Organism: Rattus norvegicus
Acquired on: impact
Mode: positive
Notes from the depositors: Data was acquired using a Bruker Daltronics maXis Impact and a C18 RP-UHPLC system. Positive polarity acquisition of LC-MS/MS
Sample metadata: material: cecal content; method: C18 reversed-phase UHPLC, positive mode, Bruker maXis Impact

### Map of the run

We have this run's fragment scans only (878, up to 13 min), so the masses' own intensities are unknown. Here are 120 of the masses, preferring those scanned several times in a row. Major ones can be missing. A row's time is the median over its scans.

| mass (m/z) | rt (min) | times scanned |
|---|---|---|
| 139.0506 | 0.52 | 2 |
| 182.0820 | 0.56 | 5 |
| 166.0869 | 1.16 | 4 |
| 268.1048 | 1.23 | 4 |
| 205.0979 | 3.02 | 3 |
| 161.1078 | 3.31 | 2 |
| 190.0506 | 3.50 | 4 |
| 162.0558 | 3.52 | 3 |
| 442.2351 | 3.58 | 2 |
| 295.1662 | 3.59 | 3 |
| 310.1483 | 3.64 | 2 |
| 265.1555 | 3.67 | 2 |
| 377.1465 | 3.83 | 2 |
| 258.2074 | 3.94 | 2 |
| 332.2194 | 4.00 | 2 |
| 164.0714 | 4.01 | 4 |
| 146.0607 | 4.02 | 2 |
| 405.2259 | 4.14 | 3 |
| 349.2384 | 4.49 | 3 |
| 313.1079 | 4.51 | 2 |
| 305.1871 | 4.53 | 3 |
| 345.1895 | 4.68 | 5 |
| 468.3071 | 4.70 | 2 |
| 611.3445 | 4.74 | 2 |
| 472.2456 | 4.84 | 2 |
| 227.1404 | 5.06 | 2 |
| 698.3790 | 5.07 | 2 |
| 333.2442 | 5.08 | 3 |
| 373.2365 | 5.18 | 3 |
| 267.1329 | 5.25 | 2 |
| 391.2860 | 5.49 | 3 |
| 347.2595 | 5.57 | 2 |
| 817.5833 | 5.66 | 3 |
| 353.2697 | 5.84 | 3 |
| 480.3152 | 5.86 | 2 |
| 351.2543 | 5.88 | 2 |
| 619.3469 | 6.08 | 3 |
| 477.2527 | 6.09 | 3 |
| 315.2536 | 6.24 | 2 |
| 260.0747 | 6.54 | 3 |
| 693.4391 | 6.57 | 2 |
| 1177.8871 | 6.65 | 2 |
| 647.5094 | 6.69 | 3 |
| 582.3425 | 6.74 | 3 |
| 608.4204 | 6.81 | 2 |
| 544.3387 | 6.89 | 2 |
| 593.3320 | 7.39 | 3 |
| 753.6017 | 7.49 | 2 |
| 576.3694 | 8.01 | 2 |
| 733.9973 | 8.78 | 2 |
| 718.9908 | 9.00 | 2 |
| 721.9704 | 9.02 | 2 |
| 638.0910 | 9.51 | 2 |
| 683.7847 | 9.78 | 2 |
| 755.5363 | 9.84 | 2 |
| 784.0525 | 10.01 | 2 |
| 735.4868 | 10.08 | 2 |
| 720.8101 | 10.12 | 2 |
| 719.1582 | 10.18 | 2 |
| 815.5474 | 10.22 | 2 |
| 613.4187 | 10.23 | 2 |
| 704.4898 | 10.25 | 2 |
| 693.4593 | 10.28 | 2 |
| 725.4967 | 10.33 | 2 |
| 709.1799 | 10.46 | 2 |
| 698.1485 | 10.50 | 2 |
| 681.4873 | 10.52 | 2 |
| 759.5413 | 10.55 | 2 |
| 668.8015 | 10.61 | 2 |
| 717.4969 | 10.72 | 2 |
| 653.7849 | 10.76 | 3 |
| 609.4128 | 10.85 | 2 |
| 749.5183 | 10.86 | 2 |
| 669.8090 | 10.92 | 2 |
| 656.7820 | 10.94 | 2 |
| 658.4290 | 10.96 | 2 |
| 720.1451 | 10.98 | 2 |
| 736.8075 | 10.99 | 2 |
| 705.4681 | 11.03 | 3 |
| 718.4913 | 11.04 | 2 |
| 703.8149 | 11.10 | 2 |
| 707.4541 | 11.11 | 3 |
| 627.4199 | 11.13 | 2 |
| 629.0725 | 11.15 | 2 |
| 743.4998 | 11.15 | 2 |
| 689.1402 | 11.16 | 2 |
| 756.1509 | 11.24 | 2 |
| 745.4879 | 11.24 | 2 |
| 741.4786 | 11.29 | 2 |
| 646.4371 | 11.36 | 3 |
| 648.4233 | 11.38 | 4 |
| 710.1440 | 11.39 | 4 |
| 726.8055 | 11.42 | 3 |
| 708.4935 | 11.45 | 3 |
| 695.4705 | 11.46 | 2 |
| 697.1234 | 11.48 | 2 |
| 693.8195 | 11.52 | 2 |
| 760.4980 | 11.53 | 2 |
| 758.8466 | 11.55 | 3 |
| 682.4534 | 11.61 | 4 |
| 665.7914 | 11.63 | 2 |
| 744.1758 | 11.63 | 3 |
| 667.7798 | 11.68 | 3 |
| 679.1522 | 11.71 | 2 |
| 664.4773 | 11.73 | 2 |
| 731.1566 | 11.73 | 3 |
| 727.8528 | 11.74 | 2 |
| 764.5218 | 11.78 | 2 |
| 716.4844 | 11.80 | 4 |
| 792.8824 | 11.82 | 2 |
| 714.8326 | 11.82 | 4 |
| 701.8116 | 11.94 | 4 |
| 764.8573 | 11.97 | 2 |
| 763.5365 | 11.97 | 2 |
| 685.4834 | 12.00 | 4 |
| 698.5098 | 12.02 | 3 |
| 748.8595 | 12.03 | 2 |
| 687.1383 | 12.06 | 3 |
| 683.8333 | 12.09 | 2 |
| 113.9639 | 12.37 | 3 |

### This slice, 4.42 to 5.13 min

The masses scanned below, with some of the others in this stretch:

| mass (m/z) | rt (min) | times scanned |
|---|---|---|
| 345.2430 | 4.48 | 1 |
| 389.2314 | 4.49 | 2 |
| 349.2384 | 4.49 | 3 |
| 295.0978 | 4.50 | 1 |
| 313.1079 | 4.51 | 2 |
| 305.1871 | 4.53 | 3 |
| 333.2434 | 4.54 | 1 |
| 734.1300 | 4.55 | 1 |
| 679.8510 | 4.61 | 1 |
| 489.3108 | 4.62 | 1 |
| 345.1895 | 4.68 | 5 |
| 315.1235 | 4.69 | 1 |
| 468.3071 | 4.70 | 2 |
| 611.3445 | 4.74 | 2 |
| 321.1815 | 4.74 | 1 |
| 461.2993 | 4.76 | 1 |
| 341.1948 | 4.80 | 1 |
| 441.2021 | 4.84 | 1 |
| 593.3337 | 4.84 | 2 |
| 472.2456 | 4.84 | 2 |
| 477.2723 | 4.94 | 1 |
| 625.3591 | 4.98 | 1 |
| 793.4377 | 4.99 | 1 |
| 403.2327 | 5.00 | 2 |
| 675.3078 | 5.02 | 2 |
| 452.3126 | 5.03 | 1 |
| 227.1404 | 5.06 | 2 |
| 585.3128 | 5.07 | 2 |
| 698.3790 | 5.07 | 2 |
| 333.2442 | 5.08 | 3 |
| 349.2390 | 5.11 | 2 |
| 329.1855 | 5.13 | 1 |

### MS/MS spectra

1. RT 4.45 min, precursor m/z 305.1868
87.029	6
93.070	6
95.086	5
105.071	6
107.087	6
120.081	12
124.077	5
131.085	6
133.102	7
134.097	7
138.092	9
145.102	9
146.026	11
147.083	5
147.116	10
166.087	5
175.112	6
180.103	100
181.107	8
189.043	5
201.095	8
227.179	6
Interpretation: Best ion formula, uncertain: C17H25N2O3+. Estimated probability 0.57.
Assigned peaks:
- 93.070 C7H9+
- 95.086 C7H11+
- 105.071 C8H9+
- 120.081 C8H10N+
- 124.077 C7H10NO+
- 131.085 C10H11+
- 133.102 C10H13+
- 134.097 C9H12N+
- 138.092 C8H12NO+
- 145.102 C11H13+
- 166.087 C9H12NO2+
- 175.112 C12H15O+
- 180.103 C10H14NO2+

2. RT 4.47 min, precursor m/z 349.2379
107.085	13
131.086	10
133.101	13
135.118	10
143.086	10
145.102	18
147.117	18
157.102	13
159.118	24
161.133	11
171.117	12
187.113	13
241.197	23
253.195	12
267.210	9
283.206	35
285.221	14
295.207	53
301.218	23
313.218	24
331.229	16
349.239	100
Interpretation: Tentatively Alfadolone, CC12CC(=O)C3C(CCC4CC(O)CCC43C)C1CCC2C(=O)CO (C21H32O4, [M+H]+). Estimated probability 0.60.
Candidates for C21H32O4 [M+H]+, with the chance of each:
- Alfadolone, CC12CC(=O)C3C(CCC4CC(O)CCC43C)C1CCC2C(=O)CO (0.60)
- CC(=O)C1(O)CCC2C3CCC4CC(O)CCC4(C)C3C(=O)CC21C (0.07)
- CC12CCCCC1CCC1C2C2CC3(C(O)O2)C(C(=O)CO)CCC13 (0.05)
- CC12CCC(O)CC1CCC1C2C(=O)CC2(C)C1CCC(=O)C2(C)O (0.04)
- not listed (0.24)
Assigned peaks:
- 107.085 C8H11+
- 131.086 C10H11+
- 133.101 C10H13+
- 135.118 C10H15+
- 143.086 C11H11+
- 145.102 C11H13+
- 147.117 C11H15+
- 157.102 C12H13+
- 159.118 C12H15+
- 161.133 C12H17+
- 171.117 C13H15+
- 187.113 C13H15O+
- 241.197 C18H25+
- 253.195 C19H25+
- 283.206 C20H27O+
- 285.221 C20H29O+
- 295.207 C21H27O+
- 301.218 C20H29O2+
- 313.218 C21H29O2+
- 331.229 C21H31O3+
- 349.239 precursor

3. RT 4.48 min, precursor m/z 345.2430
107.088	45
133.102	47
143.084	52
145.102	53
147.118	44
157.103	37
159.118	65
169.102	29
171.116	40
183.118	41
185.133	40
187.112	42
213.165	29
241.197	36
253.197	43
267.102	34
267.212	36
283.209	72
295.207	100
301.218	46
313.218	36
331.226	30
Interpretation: The ion is C22H33O3+. Estimated probability 1.00.
Assigned peaks:
- 133.102 C10H13+
- 145.102 C11H13+
- 159.118 C12H15+
- 169.102 C13H13+
- 171.116 C13H15+
- 183.118 C14H15+
- 185.133 C14H17+
- 187.112 C13H15O+
- 213.165 C16H21+
- 267.212 C20H27+
- 295.207 C21H27O+
- 301.218 C20H29O2+
- 313.218 C21H29O2+
- 331.226 C21H31O3+

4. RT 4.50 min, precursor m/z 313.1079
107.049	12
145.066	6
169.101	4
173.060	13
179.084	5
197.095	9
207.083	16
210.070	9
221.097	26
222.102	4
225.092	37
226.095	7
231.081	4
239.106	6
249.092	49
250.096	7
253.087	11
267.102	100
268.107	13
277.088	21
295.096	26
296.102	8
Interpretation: Ion C18H17O5+, likely [M+H]+ of C18H16O5; structure open. Estimated probability 0.89.
Assigned peaks:
- 107.049 C7H7O+
- 145.066 C10H9O+
- 173.060 C11H9O2+
- 221.097 C16H13O+
- 225.092 C15H13O2+
- 239.106 C16H15O2+
- 249.092 C17H13O2+
- 253.087 C16H13O3+
- 267.102 C17H15O3+
- 277.088 C18H13O3+
- 295.096 C18H15O4+

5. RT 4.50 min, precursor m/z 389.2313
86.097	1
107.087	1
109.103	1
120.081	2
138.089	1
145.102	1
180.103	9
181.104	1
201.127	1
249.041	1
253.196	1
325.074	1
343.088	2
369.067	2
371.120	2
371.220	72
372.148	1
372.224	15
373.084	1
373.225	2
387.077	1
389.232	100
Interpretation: Likely Arbaprostil, CCCCCC(C)(O)C=CC1C(O)CC(=O)C1CC=CCCCC(=O)O (C21H34O5, [M+Na]+). Estimated probability 0.74. Likely class: Fatty Acyls.
Candidates for C21H34O5 [M+Na]+, with the chance of each:
- Arbaprostil, CCCCCC(C)(O)C=CC1C(O)CC(=O)C1CC=CCCCC(=O)O (0.74)
- not listed (0.26)
Assigned peaks:
- 371.220 C21H32NaO4+
- 389.232 precursor

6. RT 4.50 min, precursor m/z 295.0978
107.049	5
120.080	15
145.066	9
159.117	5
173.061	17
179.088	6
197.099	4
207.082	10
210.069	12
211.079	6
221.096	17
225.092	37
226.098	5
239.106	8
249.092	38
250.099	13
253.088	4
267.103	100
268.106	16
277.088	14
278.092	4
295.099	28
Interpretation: Comes out with scan 4, and the two masses fit one molecule, C18H16O5, as [M+H]+ there and [M+H-H2O]+ here. That would make the ion C18H15O4+.
Assigned peaks:
- 107.049 C7H7O+
- 145.066 C10H9O+
- 173.061 C11H9O2+
- 207.082 C15H11O+
- 210.069 C14H10O2+•
- 221.096 C16H13O+
- 225.092 C15H13O2+
- 239.106 C16H15O2+
- 249.092 C17H13O2+
- 250.099 C17H14O2+•
- 253.088 C16H13O3+
- 267.103 C17H15O3+
- 295.099 precursor

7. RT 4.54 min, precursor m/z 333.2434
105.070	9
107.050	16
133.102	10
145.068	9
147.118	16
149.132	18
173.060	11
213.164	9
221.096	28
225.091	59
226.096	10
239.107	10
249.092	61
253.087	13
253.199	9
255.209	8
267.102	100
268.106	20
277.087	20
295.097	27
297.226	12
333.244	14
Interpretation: Ion C21H33O3+, likely [M+H]+ of C21H32O3; structure open. Some main peaks are unassigned, so the spectrum may be mixed.

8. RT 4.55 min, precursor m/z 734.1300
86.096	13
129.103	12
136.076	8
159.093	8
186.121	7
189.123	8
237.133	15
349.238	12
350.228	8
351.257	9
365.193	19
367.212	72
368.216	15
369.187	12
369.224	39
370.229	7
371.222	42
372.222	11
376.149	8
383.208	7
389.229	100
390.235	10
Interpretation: Small ions: 129.103 C6H13N2O+, 86.096 C5H12N+.

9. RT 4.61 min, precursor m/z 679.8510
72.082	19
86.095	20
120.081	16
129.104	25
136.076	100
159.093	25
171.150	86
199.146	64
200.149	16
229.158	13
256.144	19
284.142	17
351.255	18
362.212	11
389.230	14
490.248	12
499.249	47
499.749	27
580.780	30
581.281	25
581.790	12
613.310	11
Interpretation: Small ions: 171.150 C9H19N2O+, 136.076 C8H10NO+, 120.081 C8H10N+, 72.082 C4H10N+. Commonly read as 136.076 (tyrosine immonium), 120.081 (phenylalanine immonium), though other structures fit.

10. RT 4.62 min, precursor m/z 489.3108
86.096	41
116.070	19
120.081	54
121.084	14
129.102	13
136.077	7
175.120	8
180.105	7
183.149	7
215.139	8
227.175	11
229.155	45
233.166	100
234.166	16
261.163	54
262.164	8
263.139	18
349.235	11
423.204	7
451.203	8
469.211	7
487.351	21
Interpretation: Ion C26H41N4O5+, likely [M+H]+ of C26H40N4O5; structure open. Estimated probability 0.94.
Assigned peaks:
- 86.096 C5H12N+
- 116.070 C5H10NO2+
- 120.081 C8H10N+
- 129.102 C6H13N2O+
- 136.077 C8H10NO+
- 183.149 C10H19N2O+
- 215.139 C10H19N2O3+
- 227.175 C12H23N2O2+
- 229.155 C11H21N2O3+
- 233.166 C14H21N2O+
- 263.139 C14H19N2O3+
- 349.235 C19H31N3O3+•

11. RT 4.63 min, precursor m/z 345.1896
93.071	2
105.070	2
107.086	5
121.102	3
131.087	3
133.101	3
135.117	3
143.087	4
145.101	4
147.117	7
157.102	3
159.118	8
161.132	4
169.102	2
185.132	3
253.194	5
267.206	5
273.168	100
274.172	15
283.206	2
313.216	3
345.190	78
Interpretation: Ion C15H30NaO7+, likely [M+Na]+ of C15H30O7; structure open. A better scan would help confirm this. Estimated probability 0.83.
Candidates for C15H30O7 [M+Na]+, with the chance of each:
- CCCCOCCOCCOCCOCCOCCC(=O)O (0.39)
- CC(O)COC(C)COC(C)COC(C)COCCC(=O)O (0.07)
- not listed (0.54)
Assigned peaks:
- 107.086 C8H11+
- 143.087 C11H11+
- 145.101 C11H13+
- 147.117 C11H15+
- 159.118 C12H15+
- 273.168 C12H26NaO5+
- 345.190 precursor

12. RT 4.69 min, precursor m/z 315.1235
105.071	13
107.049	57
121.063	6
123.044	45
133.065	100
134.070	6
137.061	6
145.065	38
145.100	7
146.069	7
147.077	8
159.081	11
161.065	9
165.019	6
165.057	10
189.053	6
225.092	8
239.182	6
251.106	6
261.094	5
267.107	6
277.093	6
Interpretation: Ion C18H19O5+, likely [M+H]+ of C18H18O5; structure open. Estimated probability 0.90.
Candidates for C18H18O5 [M+H]+, with the chance of each:
- 5-Hydroxyenterolactone, O=C1OCC(Cc2cccc(O)c2)C1Cc1cc(O)cc(O)c1 (0.21)
- 4'-Hydroxyenterolactone, O=C1OCC(Cc2ccc(O)c(O)c2)C1Cc1cccc(O)c1 (0.10)
- 4-Hydroxyenterolactone, O=C1OCC(Cc2cccc(O)c2)C1Cc1ccc(O)c(O)c1 (0.08)
- 2-Hydroxyenterolactone, O=C1OCC(Cc2cccc(O)c2)C1Cc1cccc(O)c1O (0.04)
- 6-Hydroxyenterolactone, O=C1OCC(Cc2cccc(O)c2)C1Cc1cc(O)ccc1O (0.04)
- not listed (0.53)
Assigned peaks:
- 105.071 C8H9+
- 107.049 C7H7O+
- 123.044 C7H7O2+
- 133.065 C9H9O+
- 145.065 C10H9O+
- 159.081 C11H11O+
- 165.019 C8H5O4+
- 225.092 C15H13O2+
- 251.106 C17H15O2+

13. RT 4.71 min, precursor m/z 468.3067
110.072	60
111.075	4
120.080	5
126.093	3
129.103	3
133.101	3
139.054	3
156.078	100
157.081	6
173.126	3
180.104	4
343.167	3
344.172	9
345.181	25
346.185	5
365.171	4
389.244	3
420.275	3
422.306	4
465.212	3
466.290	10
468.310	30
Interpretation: Ion C24H42N3O6+, likely [M+H]+ of C24H41N3O6; structure open. A better scan would help confirm this. Estimated probability 0.71.
Candidates for C24H41N3O6 [M+H]+, with the chance of each:
- CCCCCCCCC1OOC(CCCCCCCC(=O)NC(Cc2cnc[nH]2)C(=O)O)O1 (in silico) (0.14)
- not listed (0.86)
Assigned peaks:
- 110.072 C5H8N3+
- 120.080 C8H10N+
- 156.078 C6H10N3O2+
- 468.310 precursor

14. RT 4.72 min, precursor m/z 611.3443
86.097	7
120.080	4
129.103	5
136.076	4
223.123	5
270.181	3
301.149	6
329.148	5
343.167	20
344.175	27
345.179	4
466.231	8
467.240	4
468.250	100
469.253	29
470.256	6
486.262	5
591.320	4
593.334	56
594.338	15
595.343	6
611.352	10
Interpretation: Ion C33H47N4O7+, likely [M+H]+ of C33H46N4O7; structure open. Estimated probability 0.96.
Candidates for C33H46N4O7 [M+H]+, with the chance of each:
- CCC1C(C=C2NC(Cc3[nH]c(CC4NC(=O)C(C(C)O)=C4C)c(C)c3CCC(=O)O)=C(CCC(=O)O)C2C)NC(=O)C1C (0.06)
- CC=C1C(O)NC(Cc2[nH]c(C=c3[nH]c(=C(O)C4NC(=O)C(C)C4CC)c(C)c3CCC(=O)O)c(CCC(=O)O)c2C)C1C (0.06)
- not listed (0.88)
Assigned peaks:
- 86.097 C5H12N+
- 129.103 C6H13N2O+
- 223.123 C15H15N2+
- 343.167 C19H23N2O4+
- 344.175 C22H22N3O+
- 468.250 C26H34N3O5+
- 593.334 C33H45N4O6+
- 611.352 precursor

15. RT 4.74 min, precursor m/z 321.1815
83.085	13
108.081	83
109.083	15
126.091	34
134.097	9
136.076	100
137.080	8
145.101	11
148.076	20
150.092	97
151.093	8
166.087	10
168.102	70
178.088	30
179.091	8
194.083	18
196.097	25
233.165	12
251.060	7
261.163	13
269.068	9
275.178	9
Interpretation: Ion C17H25N2O4+, likely [M+H]+ of C17H24N2O4; structure open. A better scan would help confirm this. Estimated probability 0.83.
Assigned peaks:
- 83.085 C6H11+
- 108.081 C7H10N+
- 126.091 C7H12NO+
- 134.097 C9H12N+
- 136.076 C8H10NO+
- 145.101 C11H13+
- 148.076 C9H10NO+
- 150.092 C9H12NO+
- 166.087 C9H12NO2+
- 168.102 C9H14NO2+
- 196.097 C10H14NO3+
- 233.165 C14H21N2O+

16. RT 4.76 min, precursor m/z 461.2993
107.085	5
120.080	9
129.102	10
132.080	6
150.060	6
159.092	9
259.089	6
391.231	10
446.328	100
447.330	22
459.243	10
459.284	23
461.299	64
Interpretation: Small ions: 159.092 C10H11N2+, 107.085 C8H11+.

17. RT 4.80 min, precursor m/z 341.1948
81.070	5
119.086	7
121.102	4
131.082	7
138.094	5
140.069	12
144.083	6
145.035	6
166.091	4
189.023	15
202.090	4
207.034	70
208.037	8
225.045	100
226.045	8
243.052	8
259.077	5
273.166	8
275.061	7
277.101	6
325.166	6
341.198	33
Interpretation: Small ions: 131.082 C5H11N2O2+, 119.086 C9H11+.

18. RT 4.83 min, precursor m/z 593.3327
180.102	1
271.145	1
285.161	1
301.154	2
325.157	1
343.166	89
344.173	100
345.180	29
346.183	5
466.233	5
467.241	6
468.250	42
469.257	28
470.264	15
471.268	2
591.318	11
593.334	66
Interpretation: Ion C33H45N4O6+, likely [M+H]+ of C33H44N4O6; structure open. Estimated probability 0.88.
Candidates for C33H44N4O6 [M+H]+, with the chance of each:
- CCC1=C(C)C(=O)NC1CC1=NC(=Cc2[nH]c(CC3NC(=O)C(CC)C3C)c(C)c2CCC(=O)O)C(CCC(=O)O)=C1C (in silico) (0.12)
- CCC=C(C)C(Cc1[nH]c(C=C2N=C(CC3NC(=O)C(C)=C3CC)C(C)=C2CCC(=O)O)c(CCC(=O)O)c1C)NC=O (0.04)
- not listed (0.84)
Assigned peaks:
- 343.166 C19H23N2O4+
- 344.173 C19H24N2O4+•
- 466.233 C26H32N3O5+
- 468.250 C26H34N3O5+
- 469.257 C28H37O6+
- 470.264 C26H36N3O5+
- 593.334 precursor

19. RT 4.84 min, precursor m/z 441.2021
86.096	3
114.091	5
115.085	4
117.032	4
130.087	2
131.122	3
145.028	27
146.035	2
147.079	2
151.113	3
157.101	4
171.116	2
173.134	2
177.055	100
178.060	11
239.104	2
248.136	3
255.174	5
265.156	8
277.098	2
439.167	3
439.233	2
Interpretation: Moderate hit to Diferuloyl putrescine, COc1cc(C=CC(=O)NCCCCNC(=O)C=Cc2ccc(O)c(OC)c2)ccc1O; C24H28N2O6 as [M+H]+. The formula is firmer than the structure.
Assigned peaks:
- 145.028 C9H5O2+
- 177.055 C10H9O3+
- 265.156 C14H21N2O3+

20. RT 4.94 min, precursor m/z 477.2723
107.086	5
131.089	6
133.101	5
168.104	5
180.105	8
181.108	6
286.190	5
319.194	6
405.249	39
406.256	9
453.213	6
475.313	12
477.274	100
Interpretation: Small ions: 133.101 C10H13+, 107.086 C8H11+.

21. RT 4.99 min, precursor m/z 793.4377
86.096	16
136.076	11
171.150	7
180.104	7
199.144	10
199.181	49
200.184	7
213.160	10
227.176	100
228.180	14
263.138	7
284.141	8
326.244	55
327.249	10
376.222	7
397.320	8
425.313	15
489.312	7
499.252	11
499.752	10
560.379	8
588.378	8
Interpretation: Small ions: 136.076 C8H10NO+, 86.096 C5H12N+. Commonly read as 86.096 (leucine or isoleucine immonium), though other structures fit.

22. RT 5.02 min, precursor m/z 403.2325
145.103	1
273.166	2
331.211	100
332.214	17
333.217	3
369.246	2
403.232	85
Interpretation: Ion C18H36NaO8+, likely [M+Na]+ of C18H36O8; structure open. Estimated probability 0.96.
Candidates for C18H36O8 [M+Na]+, with the chance of each:
- CCC(C)COCCOCCOCCOCCOCCOCCC(=O)O (0.24)
- CC(O)COC(C)COC(C)COC(C)COC(C)COCCC(=O)O (0.23)
- CCCCCOCCOCCOCCOCCOCCOCCC(=O)O (0.04)
- not listed (0.49)

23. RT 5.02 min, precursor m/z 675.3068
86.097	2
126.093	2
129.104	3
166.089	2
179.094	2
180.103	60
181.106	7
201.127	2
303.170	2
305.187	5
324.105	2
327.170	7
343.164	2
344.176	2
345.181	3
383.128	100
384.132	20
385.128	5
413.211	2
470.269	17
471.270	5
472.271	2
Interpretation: Ranked ion formulas (unconfirmed): C37H47N4O4S2+ 0.11.

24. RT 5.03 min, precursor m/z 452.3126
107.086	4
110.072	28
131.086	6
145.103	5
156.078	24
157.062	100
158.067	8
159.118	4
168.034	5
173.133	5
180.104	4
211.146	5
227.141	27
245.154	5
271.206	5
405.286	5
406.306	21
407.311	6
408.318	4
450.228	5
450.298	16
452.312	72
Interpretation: Ion C24H42N3O5+, likely [M+H]+ of C24H41N3O5; structure open. A better scan would help confirm this. Estimated probability 0.74.
Candidates for C24H41N3O5 [M+H]+, with the chance of each:
- O=C(O)CCCCCCCCCCCCCCCCC(=O)NC(Cc1cnc[nH]1)C(=O)O (in silico) (0.11)
- not listed (0.89)
Assigned peaks:
- 107.086 C8H11+
- 110.072 C5H8N3+
- 131.086 C10H11+
- 156.078 C6H10N3O2+
- 157.062 C6H9N2O3+
- 173.133 C13H17+
- 227.141 C11H19N2O3+
- 245.154 C16H21O2+
- 271.206 C19H27O+
- 406.306 C23H40N3O3+
- 452.312 precursor

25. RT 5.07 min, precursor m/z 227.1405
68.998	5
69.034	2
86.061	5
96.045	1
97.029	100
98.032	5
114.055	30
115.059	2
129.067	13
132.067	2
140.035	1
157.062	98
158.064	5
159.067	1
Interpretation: Ion C11H19N2O3+, likely [M+H]+ of C11H18N2O3; structure open. Estimated probability 1.00.
Assigned peaks:
- 68.998 C3HO2+
- 86.061 C4H8NO+
- 97.029 C5H5O2+
- 114.055 C5H8NO2+
- 129.067 C5H9N2O2+
- 157.062 C6H9N2O3+

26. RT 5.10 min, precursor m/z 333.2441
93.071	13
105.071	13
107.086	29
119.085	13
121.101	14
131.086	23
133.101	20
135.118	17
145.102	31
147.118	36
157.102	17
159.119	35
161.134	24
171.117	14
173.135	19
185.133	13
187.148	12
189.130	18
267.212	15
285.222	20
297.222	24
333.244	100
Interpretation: Tentatively Alfaxalone, CC(=O)C1CCC2C3CCC4CC(O)CCC4(C)C3C(=O)CC12C or a related isomer (C21H32O3, [M+H]+). Estimated probability 0.62.
Candidates for C21H32O3 [M+H]+, with the chance of each:
- Alfaxalone, CC(=O)C1CCC2C3CCC4CC(O)CCC4(C)C3C(=O)CC12C (0.47)
- CC(=O)C1CCC2C3CCC4CC(O)CCC4(C)C3C3OC3C12C (0.06)
- not listed (0.47)
Assigned peaks:
- 93.071 C7H9+
- 105.071 C8H9+
- 107.086 C8H11+
- 119.085 C9H11+
- 121.101 C9H13+
- 131.086 C10H11+
- 133.101 C10H13+
- 135.118 C10H15+
- 145.102 C11H13+
- 147.118 C11H15+
- 157.102 C12H13+
- 161.134 C12H17+
- 171.117 C13H15+
- 185.133 C14H17+
- 187.148 C14H19+
- 267.212 C20H27+
- 285.222 C20H29O+
- 297.222 C21H29O+
- 333.244 precursor

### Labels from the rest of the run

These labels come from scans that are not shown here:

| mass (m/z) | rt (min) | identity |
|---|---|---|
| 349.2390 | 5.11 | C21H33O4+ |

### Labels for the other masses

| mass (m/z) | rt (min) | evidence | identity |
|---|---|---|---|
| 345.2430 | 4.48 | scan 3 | C22H33O3+ |
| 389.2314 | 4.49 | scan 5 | likely Arbaprostil, C21H34O5 [M+Na]+ |
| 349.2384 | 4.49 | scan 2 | tentatively Alfadolone, C21H32O4 [M+H]+ |
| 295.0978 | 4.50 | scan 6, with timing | probably [M+H-H2O]+ of the molecule that gives 313.1079 (C18H16O5) |
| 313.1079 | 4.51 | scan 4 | probably C18H16O5 [M+H]+ |
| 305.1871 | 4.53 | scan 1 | tentatively C17H25N2O3+ |
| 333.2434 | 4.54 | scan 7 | probably C21H32O3 [M+H]+ (the spectrum may be mixed) |
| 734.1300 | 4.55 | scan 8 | unknown |
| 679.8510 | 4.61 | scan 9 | unknown |
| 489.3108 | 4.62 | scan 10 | probably C26H40N4O5 [M+H]+ |
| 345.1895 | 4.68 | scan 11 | probably C15H30O7 [M+Na]+ |
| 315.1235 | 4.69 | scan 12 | probably C18H18O5 [M+H]+ |
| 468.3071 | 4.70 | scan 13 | probably C24H41N3O6 [M+H]+ |
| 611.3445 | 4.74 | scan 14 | probably C33H46N4O7 [M+H]+ |
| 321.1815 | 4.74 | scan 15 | probably C17H24N2O4 [M+H]+ |
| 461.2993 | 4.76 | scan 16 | unknown |
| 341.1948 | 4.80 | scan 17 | unknown |
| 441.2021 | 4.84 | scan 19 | tentatively Diferuloyl putrescine or an isomer, C24H28N2O6 [M+H]+ |
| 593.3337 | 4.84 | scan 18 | probably C33H44N4O6 [M+H]+ |
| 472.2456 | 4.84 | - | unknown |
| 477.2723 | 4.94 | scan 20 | unknown |
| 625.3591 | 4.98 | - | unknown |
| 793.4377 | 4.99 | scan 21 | unknown |
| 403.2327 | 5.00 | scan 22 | probably C18H36O8 [M+Na]+ |
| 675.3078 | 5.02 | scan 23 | unknown |
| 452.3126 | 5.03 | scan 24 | probably C24H41N3O5 [M+H]+ |
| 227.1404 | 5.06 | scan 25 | probably C11H18N2O3 [M+H]+ |
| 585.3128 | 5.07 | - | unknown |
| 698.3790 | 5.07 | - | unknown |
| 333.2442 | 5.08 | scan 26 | tentatively Alfaxalone or an isomer, C21H32O3 [M+H]+ |
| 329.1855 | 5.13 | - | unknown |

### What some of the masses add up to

- At 4.51 min, 2 masses probably come from one molecule, C18H16O5: 313.1079 [M+H]+ and 295.0978 [M+H-H2O]+.